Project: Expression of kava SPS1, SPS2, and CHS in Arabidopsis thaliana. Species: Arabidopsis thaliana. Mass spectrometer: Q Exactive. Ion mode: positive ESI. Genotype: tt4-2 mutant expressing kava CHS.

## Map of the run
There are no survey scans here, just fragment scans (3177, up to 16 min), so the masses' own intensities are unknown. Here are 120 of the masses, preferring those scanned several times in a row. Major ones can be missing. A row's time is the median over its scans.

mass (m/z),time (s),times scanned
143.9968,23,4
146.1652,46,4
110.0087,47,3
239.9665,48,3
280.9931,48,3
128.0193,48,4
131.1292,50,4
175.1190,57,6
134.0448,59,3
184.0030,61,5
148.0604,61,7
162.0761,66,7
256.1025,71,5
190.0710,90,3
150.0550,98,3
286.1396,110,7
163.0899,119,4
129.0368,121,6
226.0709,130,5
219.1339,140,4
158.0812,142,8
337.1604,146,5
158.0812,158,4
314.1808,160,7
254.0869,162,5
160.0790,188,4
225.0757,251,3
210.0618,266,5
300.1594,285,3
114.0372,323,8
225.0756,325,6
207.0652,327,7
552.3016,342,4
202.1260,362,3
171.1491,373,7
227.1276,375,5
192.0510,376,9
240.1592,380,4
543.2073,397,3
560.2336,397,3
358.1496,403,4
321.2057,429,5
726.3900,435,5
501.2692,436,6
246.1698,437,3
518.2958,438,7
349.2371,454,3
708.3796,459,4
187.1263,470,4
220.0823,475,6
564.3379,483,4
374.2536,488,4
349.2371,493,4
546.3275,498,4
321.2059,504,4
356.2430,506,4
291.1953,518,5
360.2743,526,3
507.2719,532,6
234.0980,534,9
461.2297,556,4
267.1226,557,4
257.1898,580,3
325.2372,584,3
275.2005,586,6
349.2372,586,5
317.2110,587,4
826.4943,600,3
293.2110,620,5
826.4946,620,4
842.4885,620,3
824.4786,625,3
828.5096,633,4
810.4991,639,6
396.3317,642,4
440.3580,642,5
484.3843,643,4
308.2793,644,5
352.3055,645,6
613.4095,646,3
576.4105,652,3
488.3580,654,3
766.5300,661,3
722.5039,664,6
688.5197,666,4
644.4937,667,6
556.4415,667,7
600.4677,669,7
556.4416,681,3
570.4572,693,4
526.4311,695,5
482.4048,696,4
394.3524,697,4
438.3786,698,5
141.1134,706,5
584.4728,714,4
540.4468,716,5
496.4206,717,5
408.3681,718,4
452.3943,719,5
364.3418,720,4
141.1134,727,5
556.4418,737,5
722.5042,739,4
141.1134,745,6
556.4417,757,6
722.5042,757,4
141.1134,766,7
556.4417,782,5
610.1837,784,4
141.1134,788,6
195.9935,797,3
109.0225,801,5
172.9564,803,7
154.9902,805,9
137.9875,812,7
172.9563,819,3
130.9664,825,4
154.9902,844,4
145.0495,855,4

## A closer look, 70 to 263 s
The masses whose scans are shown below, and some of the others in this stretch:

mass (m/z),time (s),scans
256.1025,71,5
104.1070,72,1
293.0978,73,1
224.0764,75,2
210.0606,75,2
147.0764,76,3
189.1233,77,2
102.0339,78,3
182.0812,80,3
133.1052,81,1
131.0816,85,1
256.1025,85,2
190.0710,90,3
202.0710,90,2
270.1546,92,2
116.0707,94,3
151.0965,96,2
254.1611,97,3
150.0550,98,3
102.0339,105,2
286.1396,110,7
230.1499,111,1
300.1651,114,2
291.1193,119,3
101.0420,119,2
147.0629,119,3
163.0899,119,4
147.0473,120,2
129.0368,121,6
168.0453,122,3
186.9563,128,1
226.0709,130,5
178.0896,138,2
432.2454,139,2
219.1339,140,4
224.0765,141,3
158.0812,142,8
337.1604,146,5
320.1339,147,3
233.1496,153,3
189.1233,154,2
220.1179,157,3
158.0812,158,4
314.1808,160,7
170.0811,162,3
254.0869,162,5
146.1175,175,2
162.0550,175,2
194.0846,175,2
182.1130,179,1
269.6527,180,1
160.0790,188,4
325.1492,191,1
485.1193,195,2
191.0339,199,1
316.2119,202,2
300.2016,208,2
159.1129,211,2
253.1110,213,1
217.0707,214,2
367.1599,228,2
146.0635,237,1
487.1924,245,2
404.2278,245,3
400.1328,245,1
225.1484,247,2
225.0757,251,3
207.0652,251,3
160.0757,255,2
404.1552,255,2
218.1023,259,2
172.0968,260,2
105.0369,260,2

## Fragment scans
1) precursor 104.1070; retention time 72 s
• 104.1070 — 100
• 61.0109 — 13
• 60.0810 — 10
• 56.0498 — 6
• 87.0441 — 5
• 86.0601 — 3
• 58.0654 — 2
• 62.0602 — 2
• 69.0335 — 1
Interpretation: The ion is C5H14NO+.

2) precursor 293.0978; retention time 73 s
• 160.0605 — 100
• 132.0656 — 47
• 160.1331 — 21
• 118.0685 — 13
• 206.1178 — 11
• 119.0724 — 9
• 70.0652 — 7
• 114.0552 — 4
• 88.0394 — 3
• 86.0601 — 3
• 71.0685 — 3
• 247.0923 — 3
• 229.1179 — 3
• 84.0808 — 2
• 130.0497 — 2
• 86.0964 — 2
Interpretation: Likely EDTA, O=C(O)CN(CCN(CC(=O)O)CC(=O)O)CC(=O)O (C10H16N2O8, [M+H]+). (p = 0.90).
Structure candidates for C10H16N2O8 [M+H]+, most likely first:
0.90 EDTA, O=C(O)CN(CCN(CC(=O)O)CC(=O)O)CC(=O)O
0.10 something else
Assigned peaks:
70.0652 C4H8N+
114.0552 C5H8NO2+ (C5H9NO6 lost)
132.0656 C5H10NO3+ (C5H7NO5 lost)
160.0605 C6H10NO4+ (*CCN(CC(=O)O)CC(=O)O)

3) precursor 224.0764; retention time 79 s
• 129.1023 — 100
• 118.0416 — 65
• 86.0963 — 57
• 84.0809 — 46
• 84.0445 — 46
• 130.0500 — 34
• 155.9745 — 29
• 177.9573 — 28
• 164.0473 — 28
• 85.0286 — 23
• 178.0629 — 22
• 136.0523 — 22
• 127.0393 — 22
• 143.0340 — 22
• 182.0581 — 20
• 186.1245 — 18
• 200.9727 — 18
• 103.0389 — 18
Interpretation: The ion is C7H14NO7+. A better scan would help confirm this. Some main peaks are unassigned, so the spectrum may be mixed.

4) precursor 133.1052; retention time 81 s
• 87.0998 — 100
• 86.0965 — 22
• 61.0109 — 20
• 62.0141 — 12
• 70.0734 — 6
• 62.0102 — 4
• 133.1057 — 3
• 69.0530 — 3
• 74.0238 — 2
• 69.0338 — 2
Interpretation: Mass differences fit CH2O2 to 87.0998.

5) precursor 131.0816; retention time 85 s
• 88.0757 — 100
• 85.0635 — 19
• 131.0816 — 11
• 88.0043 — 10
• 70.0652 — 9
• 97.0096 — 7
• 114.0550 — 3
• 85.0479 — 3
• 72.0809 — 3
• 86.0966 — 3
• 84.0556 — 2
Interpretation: Likely morpholine-4-carboxamide, NC(=O)N1CCOCC1 (C5H10N2O2, [M+H]+). (p = 0.72).
Structure candidates for C5H10N2O2 [M+H]+, most likely first:
0.72 morpholine-4-carboxamide, NC(=O)N1CCOCC1
0.03 4-(hydroxymethyl)-5-methylimidazolidin-2-one, CC1NC(=O)NC1CO
0.25 something else
Assigned peaks:
70.0652 C4H8N+ (CH3NO2 lost)
88.0757 C4H10NO+ (HNCO lost)
131.0816 C5H11N2O2+ precursor

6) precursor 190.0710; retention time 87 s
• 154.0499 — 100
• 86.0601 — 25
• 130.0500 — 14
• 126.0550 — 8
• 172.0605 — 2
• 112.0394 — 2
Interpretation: Ion C7H12NO5+, likely [M+H]+ of C7H11NO5; structure open. (p = 0.88).
Structure candidates for C7H11NO5 [M+H]+, most likely first:
0.16 4-[(2-carboxyacetyl)amino]butanoic acid, O=C(O)CCCNC(=O)CC(=O)O (in silico)
0.03 O=C(O)CCCNC(=O)C(=O)CO (in silico)
0.81 something else
Assigned peaks:
86.0601 C4H8NO+ (C3H4O4 lost)
126.0550 C6H8NO2+ (CH2O2 + H2O lost)
130.0500 C5H8NO3+ (C2H4O2 lost)
154.0499 C7H8NO3+ (2 H2O lost)

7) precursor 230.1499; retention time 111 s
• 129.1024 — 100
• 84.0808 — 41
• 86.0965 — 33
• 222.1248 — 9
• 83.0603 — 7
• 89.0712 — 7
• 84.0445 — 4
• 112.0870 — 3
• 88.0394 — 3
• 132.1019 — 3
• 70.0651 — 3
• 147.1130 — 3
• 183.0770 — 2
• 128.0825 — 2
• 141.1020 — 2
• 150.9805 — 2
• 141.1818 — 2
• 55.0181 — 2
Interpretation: Tentative composition C10H20N3O3+. (p = 0.65).
Assigned peaks:
83.0603 C4H7N2+ (C6H13NO3 lost)
84.0808 C5H10N+ (C5H10N2O3 lost)
86.0965 C5H12N+ (C5H8N2O3 lost)
89.0712 C3H9N2O+ (C7H11NO2 lost)
129.1024 C6H13N2O+ (C4H7NO2 lost)

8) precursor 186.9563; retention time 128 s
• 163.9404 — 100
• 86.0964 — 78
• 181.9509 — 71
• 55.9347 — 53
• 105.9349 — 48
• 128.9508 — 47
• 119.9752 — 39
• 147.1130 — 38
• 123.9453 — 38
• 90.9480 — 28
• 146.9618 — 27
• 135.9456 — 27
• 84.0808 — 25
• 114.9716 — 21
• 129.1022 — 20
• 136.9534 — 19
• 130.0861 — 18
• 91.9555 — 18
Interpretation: Likely inorganic or metal-containing ion. (p = 0.80)

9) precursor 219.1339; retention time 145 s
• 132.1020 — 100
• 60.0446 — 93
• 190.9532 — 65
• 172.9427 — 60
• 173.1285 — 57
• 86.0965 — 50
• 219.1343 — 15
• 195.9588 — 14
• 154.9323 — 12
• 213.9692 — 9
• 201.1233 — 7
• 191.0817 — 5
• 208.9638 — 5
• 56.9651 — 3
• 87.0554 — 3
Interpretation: [M+H]+ of C9H18N2O4; a weak lead is Serylleucine, CC(C)CC(NC(=O)C(N)CO)C(=O)O or something close to it. (p = 0.62).
Assigned peaks:
60.0446 C2H6NO+ (C7H13NO3 lost)
86.0965 C5H12N+ (C4H7NO4 lost)
132.1020 C6H14NO2+ (C3H5NO2 lost)
173.1285 C8H17N2O2+ (CH2O2 lost)
201.1233 C9H17N2O3+ (H2O lost)
219.1343 C9H19N2O4+ precursor

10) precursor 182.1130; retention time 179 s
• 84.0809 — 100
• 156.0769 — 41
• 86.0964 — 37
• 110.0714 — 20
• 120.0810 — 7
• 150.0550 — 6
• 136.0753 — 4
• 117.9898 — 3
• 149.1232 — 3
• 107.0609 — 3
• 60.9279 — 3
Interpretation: Unknown.

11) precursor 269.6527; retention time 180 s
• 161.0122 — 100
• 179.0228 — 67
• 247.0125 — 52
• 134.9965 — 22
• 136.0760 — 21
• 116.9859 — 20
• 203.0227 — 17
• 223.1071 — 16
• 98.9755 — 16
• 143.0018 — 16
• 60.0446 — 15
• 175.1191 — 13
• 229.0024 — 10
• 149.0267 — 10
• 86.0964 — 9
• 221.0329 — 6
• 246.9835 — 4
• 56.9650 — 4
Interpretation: Low-mass fragments fit 60.0446 C2H6NO+.

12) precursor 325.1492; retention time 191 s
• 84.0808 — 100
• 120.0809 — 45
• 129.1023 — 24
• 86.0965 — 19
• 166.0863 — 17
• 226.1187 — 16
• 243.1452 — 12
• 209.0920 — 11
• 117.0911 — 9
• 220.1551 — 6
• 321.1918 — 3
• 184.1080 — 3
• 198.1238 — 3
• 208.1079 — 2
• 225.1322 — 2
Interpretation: Low-mass fragments fit 166.0863 C9H12NO2+, 129.1023 C6H13N2O+, 120.0809 C8H10N+, 117.0911 C6H13O2+, 86.0965 C5H12N+, 84.0808 C5H10N+.

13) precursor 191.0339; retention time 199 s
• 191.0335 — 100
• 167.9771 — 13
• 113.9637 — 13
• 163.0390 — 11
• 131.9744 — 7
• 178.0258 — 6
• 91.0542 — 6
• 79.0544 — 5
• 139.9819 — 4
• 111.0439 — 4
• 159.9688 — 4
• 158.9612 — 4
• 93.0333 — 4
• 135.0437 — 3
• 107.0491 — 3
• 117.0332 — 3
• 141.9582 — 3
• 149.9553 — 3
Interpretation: Ion C10H7O4+, likely [M+H]+ of C10H6O4; structure open.

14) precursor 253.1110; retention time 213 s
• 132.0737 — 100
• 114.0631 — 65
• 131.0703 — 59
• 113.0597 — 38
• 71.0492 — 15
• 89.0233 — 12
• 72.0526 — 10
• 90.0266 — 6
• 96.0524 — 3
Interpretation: The ion is C9H18NO7+. The selected precursor is its M+1 isotope peak.

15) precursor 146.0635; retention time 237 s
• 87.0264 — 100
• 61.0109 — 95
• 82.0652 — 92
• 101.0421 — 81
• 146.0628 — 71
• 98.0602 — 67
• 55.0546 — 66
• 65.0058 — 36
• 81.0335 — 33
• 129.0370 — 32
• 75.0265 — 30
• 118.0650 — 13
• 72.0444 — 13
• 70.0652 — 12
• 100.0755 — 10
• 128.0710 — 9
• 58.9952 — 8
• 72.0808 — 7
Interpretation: The ion is C6H12NOS+. (p = 1.00). Class: Sulfoxides.
Assigned peaks:
55.0546 C4H7+ (C2H5NOS lost)
58.9952 C2H3S+ (C4H9NO lost)
61.0109 C2H5S+ (C4H7NO lost)
65.0058 CH5OS+ (C5H7N lost)
70.0652 C4H8N+ (C2H4OS lost)
72.0444 C3H6NO+ (C3H6S lost)
72.0808 C4H10N+ (C2H2OS lost)
75.0265 C3H7S+ (C3H5NO lost)
81.0335 C5H5O+
82.0652 C5H8N+ (CH4OS lost)
87.0264 C4H7S+ (C2H5NO lost)
98.0602 C5H8NO+ (CH4S lost)
100.0755 C5H10NO+ (CH2S lost)
101.0421 C5H9S+ (CH3NO lost)
129.0370 C6H9OS+ (NH3 lost)
146.0628 C6H12NOS+ precursor

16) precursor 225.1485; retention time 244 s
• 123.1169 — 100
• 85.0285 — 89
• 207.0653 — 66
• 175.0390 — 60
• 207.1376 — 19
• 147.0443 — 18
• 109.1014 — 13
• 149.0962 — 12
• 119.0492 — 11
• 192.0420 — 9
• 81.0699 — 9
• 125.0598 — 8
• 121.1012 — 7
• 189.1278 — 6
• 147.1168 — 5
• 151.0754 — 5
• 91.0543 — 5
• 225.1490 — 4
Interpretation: Ion C13H21O3+, likely [M+H]+ of C13H20O3; structure open. (p = 0.92).
Assigned peaks:
81.0699 C6H9+ (C7H12O3 lost)
85.0285 C4H5O2+ (C9H16O lost)
91.0543 C7H7+ (C6H14O3 lost)
109.1014 C8H13+ (C5H8O3 lost)
119.0492 C8H7O+
121.1012 C9H13+ (C4H8O3 lost)
123.1169 C9H15+ (C4H6O3 lost)
125.0598 C7H9O2+ (C6H12O lost)
147.1168 C11H15+ (C2H6O3 lost)
149.0962 C10H13O+ (C3H8O2 lost)
151.0754 C9H11O2+ (C4H10O lost)
189.1278 C13H17O+ (2 H2O lost)
207.1376 C13H19O2+ (H2O lost)
225.1490 C13H21O3+ precursor

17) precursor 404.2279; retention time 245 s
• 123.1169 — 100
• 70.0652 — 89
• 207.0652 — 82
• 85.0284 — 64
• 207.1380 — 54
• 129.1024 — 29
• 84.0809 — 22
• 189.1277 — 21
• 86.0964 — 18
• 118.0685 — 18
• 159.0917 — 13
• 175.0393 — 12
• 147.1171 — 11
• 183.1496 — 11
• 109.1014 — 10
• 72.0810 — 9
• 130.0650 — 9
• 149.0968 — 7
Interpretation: The ion is C19H34NO8+. (p = 0.98).
Assigned peaks:
85.0284 C4H5O2+
109.1014 C8H13+
123.1169 C9H15+
147.1171 C11H15+
149.0968 C10H13O+
175.0393 C10H7O3+
189.1277 C13H17O+
207.0652 C11H11O4+
207.1380 C13H19O2+ (C6H15NO6 lost)

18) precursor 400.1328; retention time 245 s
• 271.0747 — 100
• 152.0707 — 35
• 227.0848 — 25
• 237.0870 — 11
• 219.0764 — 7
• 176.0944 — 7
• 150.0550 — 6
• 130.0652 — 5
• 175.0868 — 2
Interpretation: Ranked ion formulas (unconfirmed): C20H22N3O4S+ 0.81. Top candidate: [M+H]+ of C20H21N3O4S. Assuming C20H22N3O4S+: assigned product ions: 237.0870 C11H13N2O4+, 219.0764 C11H11N2O3+, 152.0707 C8H10NO2+, 150.0550 C8H8NO2+, 130.0652 C9H8N+.

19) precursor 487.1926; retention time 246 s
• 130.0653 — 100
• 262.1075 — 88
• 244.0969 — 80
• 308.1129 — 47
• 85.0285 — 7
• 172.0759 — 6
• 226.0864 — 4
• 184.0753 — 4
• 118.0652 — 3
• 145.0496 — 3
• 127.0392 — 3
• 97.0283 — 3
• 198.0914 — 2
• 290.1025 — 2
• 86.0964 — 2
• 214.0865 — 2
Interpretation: The ion is C21H31N2O11+. (p = 1.00).
Assigned peaks:
85.0285 C4H5O2+
130.0653 C9H8N+
172.0759 C11H10NO+
226.0864 C14H12NO2+
244.0969 C14H14NO3+
262.1075 C14H16NO4+
308.1129 C15H18NO6+ (C6H13NO5 lost)

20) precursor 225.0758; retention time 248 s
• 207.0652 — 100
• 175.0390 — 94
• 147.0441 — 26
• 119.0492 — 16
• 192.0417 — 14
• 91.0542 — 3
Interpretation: [M+H]+, C11H12O5, COc1cc(C=CC(=O)O)cc(OC)c1O, Sinapic acid [level 2].
Assigned peaks:
91.0542 C7H7+ benzyl/tropylium
119.0492 C8H7O+ (C3H6O4 lost)
147.0441 C9H7O2+ coumaroyl acylium
175.0390 C10H7O3+
192.0417 C10H8O4+•
207.0652 C11H11O4+ (H2O lost)

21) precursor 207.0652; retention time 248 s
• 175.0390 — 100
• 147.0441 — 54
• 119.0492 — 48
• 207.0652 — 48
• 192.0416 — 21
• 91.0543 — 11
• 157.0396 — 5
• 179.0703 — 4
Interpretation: Appears at about the same time as scan 20, and together they fit one molecule, C11H12O5, as [M+H]+ there and [M+H-H2O]+ here. The ion is then C11H11O4+.
Assigned peaks:
91.0543 C7H7+ (C4H4O4 lost)
119.0492 C8H7O+ (C3H4O3 lost)
147.0441 C9H7O2+ (C2H4O2 lost)
175.0390 C10H7O3+ (CH4O lost)
179.0703 C10H11O3+ (CO lost)
192.0416 C10H8O4+•
207.0652 C11H11O4+ precursor

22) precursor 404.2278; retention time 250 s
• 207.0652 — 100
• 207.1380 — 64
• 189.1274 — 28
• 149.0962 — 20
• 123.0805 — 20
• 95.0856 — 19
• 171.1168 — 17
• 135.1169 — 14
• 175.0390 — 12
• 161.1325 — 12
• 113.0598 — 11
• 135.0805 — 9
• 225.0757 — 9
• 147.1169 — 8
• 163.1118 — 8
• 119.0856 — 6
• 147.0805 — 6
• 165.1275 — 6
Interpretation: Ion C19H34NO8+, likely [M+NH4]+ of C19H30O8; structure open. (p = 0.93).
Assigned peaks:
95.0856 C7H11+
113.0598 C6H9O2+
119.0856 C9H11+
123.0805 C8H11O+
135.0805 C9H11O+
135.1169 C10H15+
147.0805 C10H11O+
147.1169 C11H15+
149.0962 C10H13O+
161.1325 C12H17+
163.1118 C11H15O+
165.1275 C11H17O+
171.1168 C13H15+
175.0390 C10H7O3+
189.1274 C13H17O+
207.0652 C11H11O4+
207.1380 C13H19O2+ (C6H15NO6 lost)

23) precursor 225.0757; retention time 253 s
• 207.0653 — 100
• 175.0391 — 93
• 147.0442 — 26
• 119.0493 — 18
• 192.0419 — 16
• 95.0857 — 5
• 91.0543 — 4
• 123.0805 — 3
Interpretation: Sinapic acid, C11H12O5, [M+H]+, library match (level 2). SMILES COc1cc(C=CC(=O)O)cc(OC)c1O Regioisomers cannot be ruled out by MS2.
Assigned peaks:
91.0543 C7H7+ benzyl/tropylium
119.0493 C8H7O+ (C3H6O4 lost)
147.0442 C9H7O2+ coumaroyl acylium
175.0391 C10H7O3+
192.0419 C10H8O4+•
207.0653 C11H11O4+ (H2O lost)

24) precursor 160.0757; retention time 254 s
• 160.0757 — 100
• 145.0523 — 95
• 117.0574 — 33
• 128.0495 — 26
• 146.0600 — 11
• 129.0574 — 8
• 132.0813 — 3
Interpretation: The ion is C10H10NO+. (p = 0.99).
Assigned peaks:
117.0574 C8H7N+•
128.0495 C9H6N+ (CH4O lost)
145.0523 C9H7NO+•
146.0600 C9H8NO+ (CH2 lost)
160.0757 C10H10NO+ precursor

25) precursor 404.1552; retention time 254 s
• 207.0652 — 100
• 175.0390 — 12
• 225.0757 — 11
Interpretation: Ion C17H26NO10+, likely [M+NH4]+ of C17H22O10; structure open. (p = 1.00).
Structure candidates for C17H22O10 [M+NH4]+, most likely first:
0.44 Sinapic acid O-glucoside, COc1cc(C=CC(=O)O)cc(OC)c1OC1OC(CO)C(O)C(O)C1O
0.40 Sinapoylhexoside, COc1cc(C=CC(=O)OC2OC(CO)C(O)C(O)C2O)cc(OC)c1O
0.16 something else
Assigned peaks:
175.0390 C10H7O3+
207.0652 C11H11O4+ (C6H15NO6 lost)
225.0757 C11H13O5+ (C6H13NO5 lost)

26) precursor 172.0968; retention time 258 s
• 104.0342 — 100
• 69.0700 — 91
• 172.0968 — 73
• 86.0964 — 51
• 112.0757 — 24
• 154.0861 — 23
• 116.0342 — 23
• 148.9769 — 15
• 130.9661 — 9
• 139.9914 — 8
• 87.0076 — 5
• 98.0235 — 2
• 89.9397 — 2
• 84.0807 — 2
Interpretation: The ion is C8H14NO3+. May be an in-source fragment. (p = 0.99).
Assigned peaks:
69.0700 C5H9+ (C3H5NO3 lost)
86.0964 C5H12N+ (C3H2O3 lost)
87.0076 C3H3O3+ (C5H11N lost)
104.0342 C3H6NO3+ (C5H8 lost)
112.0757 C6H10NO+ (C2H4O2 lost)
116.0342 C4H6NO3+ (C4H8 lost)
154.0861 C8H12NO2+ (H2O lost)
172.0968 C8H14NO3+ precursor

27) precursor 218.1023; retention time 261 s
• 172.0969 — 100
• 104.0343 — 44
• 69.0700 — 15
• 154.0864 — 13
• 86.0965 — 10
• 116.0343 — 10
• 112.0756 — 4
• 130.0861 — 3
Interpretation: Ion C9H16NO5+, likely [M+H]+ of C9H15NO5; structure open. (p = 1.00). Class: Carboxylic acids and derivatives.
Structure candidates for C9H15NO5 [M+H]+, most likely first:
0.19 2-[(2-carboxyacetyl)amino]-3-methylpentanoic acid, CCC(C)C(NC(=O)CC(=O)O)C(=O)O (in silico)
0.81 something else
Assigned peaks:
69.0700 C5H9+ (C4H7NO5 lost)
86.0965 C5H12N+ (C4H4O5 lost)
104.0343 C3H6NO3+ (C6H10O2 lost)
116.0343 C4H6NO3+ (C5H10O2 lost)
154.0864 C8H12NO2+ (CH2O2 + H2O lost)
172.0969 C8H14NO3+ (CH2O2 lost)

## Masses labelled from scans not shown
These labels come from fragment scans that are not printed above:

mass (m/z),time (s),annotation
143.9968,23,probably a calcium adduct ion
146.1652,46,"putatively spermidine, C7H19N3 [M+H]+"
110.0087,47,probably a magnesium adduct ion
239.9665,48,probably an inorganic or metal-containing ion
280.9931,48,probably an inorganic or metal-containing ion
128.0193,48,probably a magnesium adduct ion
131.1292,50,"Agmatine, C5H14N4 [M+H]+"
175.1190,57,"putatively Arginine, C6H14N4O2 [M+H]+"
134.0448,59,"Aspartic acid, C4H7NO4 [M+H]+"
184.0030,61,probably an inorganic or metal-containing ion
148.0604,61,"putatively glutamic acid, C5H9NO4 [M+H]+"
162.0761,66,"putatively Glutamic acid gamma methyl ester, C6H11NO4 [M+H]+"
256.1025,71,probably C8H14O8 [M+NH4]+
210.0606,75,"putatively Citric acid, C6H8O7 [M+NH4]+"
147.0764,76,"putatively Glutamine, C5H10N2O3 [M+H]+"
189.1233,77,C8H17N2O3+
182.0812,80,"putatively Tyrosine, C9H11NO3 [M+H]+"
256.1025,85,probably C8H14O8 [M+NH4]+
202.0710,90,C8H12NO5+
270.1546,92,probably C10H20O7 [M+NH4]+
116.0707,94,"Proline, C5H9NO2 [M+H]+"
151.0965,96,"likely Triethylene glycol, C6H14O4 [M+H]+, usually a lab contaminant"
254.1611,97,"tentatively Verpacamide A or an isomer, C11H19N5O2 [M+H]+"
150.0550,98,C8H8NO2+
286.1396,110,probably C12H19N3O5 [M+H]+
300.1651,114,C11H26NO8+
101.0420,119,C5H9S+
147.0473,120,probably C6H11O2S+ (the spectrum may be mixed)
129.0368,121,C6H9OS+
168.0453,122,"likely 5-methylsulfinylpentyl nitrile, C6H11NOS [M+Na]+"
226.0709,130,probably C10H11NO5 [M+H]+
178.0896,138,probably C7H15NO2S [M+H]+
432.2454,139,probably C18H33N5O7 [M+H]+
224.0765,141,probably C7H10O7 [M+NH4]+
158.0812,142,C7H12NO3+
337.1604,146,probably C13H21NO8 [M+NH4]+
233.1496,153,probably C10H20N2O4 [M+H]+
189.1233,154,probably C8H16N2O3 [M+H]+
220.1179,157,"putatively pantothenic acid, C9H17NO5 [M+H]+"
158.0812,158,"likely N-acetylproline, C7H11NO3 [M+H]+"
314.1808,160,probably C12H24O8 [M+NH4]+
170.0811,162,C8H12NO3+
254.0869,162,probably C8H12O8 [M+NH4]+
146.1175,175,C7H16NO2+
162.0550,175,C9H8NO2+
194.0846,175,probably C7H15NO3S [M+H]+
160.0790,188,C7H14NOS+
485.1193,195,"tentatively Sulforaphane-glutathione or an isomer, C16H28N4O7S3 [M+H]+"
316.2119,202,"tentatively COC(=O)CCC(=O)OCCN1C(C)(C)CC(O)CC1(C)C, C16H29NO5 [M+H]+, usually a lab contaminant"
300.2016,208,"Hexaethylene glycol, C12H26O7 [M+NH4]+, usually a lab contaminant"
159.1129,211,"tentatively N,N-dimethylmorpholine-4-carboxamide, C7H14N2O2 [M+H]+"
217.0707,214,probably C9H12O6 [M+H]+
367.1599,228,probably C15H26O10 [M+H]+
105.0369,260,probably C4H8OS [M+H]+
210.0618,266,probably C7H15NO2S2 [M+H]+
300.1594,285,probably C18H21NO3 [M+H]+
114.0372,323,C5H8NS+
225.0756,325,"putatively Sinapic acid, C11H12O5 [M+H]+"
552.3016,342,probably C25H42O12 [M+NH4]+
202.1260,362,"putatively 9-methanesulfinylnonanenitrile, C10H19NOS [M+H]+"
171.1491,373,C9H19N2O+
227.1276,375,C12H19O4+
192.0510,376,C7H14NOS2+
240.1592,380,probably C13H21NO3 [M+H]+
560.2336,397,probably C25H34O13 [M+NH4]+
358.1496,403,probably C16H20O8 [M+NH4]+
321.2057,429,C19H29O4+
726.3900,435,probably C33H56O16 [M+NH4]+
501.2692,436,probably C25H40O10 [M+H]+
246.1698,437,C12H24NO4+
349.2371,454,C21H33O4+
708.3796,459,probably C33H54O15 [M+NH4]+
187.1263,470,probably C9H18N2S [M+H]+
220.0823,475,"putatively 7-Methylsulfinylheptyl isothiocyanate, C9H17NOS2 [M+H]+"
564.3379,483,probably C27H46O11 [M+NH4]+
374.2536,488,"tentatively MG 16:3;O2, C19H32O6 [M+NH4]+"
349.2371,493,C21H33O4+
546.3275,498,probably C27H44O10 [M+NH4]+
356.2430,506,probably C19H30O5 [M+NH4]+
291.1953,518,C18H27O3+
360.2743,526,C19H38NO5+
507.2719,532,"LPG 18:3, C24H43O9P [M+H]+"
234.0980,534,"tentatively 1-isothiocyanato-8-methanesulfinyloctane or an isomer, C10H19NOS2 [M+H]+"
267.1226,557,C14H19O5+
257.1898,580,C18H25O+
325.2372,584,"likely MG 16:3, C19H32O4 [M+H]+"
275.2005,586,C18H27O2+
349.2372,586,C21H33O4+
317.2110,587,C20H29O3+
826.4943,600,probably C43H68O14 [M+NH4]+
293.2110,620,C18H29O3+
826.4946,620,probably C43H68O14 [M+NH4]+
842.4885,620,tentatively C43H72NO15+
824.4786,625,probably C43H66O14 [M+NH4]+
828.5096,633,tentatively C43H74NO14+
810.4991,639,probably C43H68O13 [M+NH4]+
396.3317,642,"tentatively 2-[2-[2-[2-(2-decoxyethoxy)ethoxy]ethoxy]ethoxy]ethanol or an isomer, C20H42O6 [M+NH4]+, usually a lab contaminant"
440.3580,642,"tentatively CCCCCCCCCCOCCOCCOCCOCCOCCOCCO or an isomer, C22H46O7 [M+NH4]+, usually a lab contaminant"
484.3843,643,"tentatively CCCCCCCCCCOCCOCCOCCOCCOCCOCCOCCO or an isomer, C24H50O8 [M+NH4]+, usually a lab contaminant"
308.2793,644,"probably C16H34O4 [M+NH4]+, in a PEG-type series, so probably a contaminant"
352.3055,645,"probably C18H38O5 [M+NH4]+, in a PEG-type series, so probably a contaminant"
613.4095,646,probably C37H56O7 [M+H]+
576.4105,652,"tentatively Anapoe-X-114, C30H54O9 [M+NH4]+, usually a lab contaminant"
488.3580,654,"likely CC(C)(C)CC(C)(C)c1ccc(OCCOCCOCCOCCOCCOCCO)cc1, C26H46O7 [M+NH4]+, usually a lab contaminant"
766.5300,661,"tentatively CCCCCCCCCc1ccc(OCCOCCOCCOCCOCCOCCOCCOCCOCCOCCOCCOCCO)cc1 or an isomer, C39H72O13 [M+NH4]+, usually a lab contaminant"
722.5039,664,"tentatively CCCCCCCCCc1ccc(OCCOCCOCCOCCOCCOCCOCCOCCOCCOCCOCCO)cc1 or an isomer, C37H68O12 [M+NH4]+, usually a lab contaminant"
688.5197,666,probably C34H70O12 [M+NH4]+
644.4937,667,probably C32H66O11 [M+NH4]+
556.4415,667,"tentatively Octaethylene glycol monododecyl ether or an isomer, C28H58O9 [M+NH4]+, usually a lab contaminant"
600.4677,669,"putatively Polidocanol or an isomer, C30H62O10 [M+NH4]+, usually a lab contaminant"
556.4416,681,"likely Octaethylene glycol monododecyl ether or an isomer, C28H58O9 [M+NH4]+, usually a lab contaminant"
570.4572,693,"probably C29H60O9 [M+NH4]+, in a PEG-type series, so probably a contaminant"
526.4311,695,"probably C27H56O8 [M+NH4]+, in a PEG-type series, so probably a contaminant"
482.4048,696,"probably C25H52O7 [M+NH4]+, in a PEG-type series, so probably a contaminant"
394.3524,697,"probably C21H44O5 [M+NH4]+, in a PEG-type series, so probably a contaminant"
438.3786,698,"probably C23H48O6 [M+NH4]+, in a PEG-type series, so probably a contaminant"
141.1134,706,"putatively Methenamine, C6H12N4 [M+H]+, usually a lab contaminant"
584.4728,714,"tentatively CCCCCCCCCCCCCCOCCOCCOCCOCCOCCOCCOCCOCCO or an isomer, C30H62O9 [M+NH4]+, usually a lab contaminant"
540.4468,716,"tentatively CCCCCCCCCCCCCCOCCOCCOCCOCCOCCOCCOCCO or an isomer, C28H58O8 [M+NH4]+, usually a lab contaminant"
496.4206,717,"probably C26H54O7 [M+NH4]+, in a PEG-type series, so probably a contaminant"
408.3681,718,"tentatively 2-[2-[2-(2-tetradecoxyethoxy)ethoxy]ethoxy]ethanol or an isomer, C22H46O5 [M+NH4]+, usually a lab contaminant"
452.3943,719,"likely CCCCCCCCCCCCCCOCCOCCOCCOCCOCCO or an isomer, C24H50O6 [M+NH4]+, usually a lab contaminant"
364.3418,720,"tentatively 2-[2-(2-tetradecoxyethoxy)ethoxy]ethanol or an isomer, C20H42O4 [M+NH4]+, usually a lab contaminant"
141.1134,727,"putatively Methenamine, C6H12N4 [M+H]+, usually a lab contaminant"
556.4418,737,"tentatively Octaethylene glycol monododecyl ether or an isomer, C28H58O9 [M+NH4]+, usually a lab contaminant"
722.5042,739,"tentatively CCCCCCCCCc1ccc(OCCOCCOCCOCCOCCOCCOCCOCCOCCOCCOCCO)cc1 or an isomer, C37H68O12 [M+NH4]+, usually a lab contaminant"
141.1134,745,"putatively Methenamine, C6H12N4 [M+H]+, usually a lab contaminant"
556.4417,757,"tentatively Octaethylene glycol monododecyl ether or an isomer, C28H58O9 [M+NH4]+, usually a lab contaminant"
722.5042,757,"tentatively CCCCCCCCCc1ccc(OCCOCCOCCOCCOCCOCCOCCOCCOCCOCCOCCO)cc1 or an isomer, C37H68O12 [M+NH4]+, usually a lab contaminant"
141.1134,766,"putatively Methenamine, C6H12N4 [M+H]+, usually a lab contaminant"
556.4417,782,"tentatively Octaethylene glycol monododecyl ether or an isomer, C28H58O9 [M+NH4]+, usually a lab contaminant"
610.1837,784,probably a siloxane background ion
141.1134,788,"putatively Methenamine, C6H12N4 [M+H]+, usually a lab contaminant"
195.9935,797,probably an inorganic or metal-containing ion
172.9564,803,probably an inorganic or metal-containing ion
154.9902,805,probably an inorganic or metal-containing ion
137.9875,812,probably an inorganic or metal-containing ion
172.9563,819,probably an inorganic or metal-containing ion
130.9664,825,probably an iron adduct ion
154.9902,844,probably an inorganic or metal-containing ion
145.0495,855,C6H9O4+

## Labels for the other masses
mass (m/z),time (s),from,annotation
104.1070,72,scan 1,probably C5H14NO+
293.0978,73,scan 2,"likely EDTA, C10H16N2O8 [M+H]+, usually a lab contaminant"
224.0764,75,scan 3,probably C7H14NO7+ (the spectrum may be mixed)
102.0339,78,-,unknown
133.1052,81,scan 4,unknown
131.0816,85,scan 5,"likely morpholine-4-carboxamide, C5H10N2O2 [M+H]+"
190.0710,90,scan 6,probably C7H11NO5 [M+H]+
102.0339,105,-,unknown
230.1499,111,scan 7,tentatively C10H20N3O3+
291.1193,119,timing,probably [2M+H]+ of the molecule that gives 168.0453 (likely 5-methylsulfinylpentyl nitrile)
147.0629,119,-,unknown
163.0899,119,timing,probably [M+NH4]+ of the molecule that gives 168.0453 (likely 5-methylsulfinylpentyl nitrile)
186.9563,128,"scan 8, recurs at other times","probably an inorganic or metal-containing ion (perhaps background, or a peak's tail)"
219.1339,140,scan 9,"tentatively Serylleucine or an isomer, C9H18N2O4 [M+H]+"
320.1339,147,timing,probably [M+H]+ of the molecule that gives 337.1604 (C13H21NO8)
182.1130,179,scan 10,unknown
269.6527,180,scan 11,unknown
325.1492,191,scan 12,unknown
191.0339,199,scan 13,probably C10H6O4 [M+H]+
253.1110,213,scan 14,perhaps an isotope peak of C9H18NO7+
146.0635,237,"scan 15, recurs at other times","C6H12NOS+ (perhaps background, or a peak's tail)"
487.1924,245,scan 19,C21H31N2O11+
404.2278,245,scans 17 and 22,probably C19H30O8 [M+NH4]+
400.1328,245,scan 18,unknown
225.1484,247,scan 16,probably C13H20O3 [M+H]+
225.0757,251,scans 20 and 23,"putatively Sinapic acid, C11H12O5 [M+H]+"
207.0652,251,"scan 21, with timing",probably [M+H-H2O]+ of the molecule that gives 225.0757 (putatively Sinapic acid)
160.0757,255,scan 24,C10H10NO+
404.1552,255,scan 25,probably C17H22O10 [M+NH4]+
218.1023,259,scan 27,probably C9H15NO5 [M+H]+
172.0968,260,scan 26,C8H14NO3+
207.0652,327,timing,probably [M+H-H2O]+ of the molecule that gives 225.0756 (putatively Sinapic acid)
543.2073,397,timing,probably [M+H]+ of the molecule that gives 560.2336 (C25H34O13)
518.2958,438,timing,probably [M+NH4]+ of the molecule that gives 501.2692 (C25H40O10)
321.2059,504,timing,probably [M+H-H2O]+ of the molecule that gives 356.2430 (C19H30O5)
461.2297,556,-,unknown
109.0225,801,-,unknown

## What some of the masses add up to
- At 122 s, 3 masses probably come from one molecule, likely 5-methylsulfinylpentyl nitrile (C6H11NOS): 168.0453 [M+Na]+, 163.0899 [M+NH4]+ and 291.1193 [2M+H]+.
- At 146 s, 2 masses probably come from one molecule, C13H21NO8: 337.1604 [M+NH4]+ and 320.1339 [M+H]+.
- At 251 s, 2 masses probably come from one molecule, putatively Sinapic acid (C11H12O5): 225.0757 [M+H]+ and 207.0652 [M+H-H2O]+.
- At 325 s, 2 masses probably come from one molecule, putatively Sinapic acid (C11H12O5): 225.0756 [M+H]+ and 207.0652 [M+H-H2O]+.
- At 397 s, 2 masses probably come from one molecule, C25H34O13: 560.2336 [M+NH4]+ and 543.2073 [M+H]+.
- At 436 s, 2 masses probably come from one molecule, C25H40O10: 501.2692 [M+H]+ and 518.2958 [M+NH4]+.
- At 506 s, 2 masses probably come from one molecule, C19H30O5: 356.2430 [M+NH4]+ and 321.2059 [M+H-H2O]+.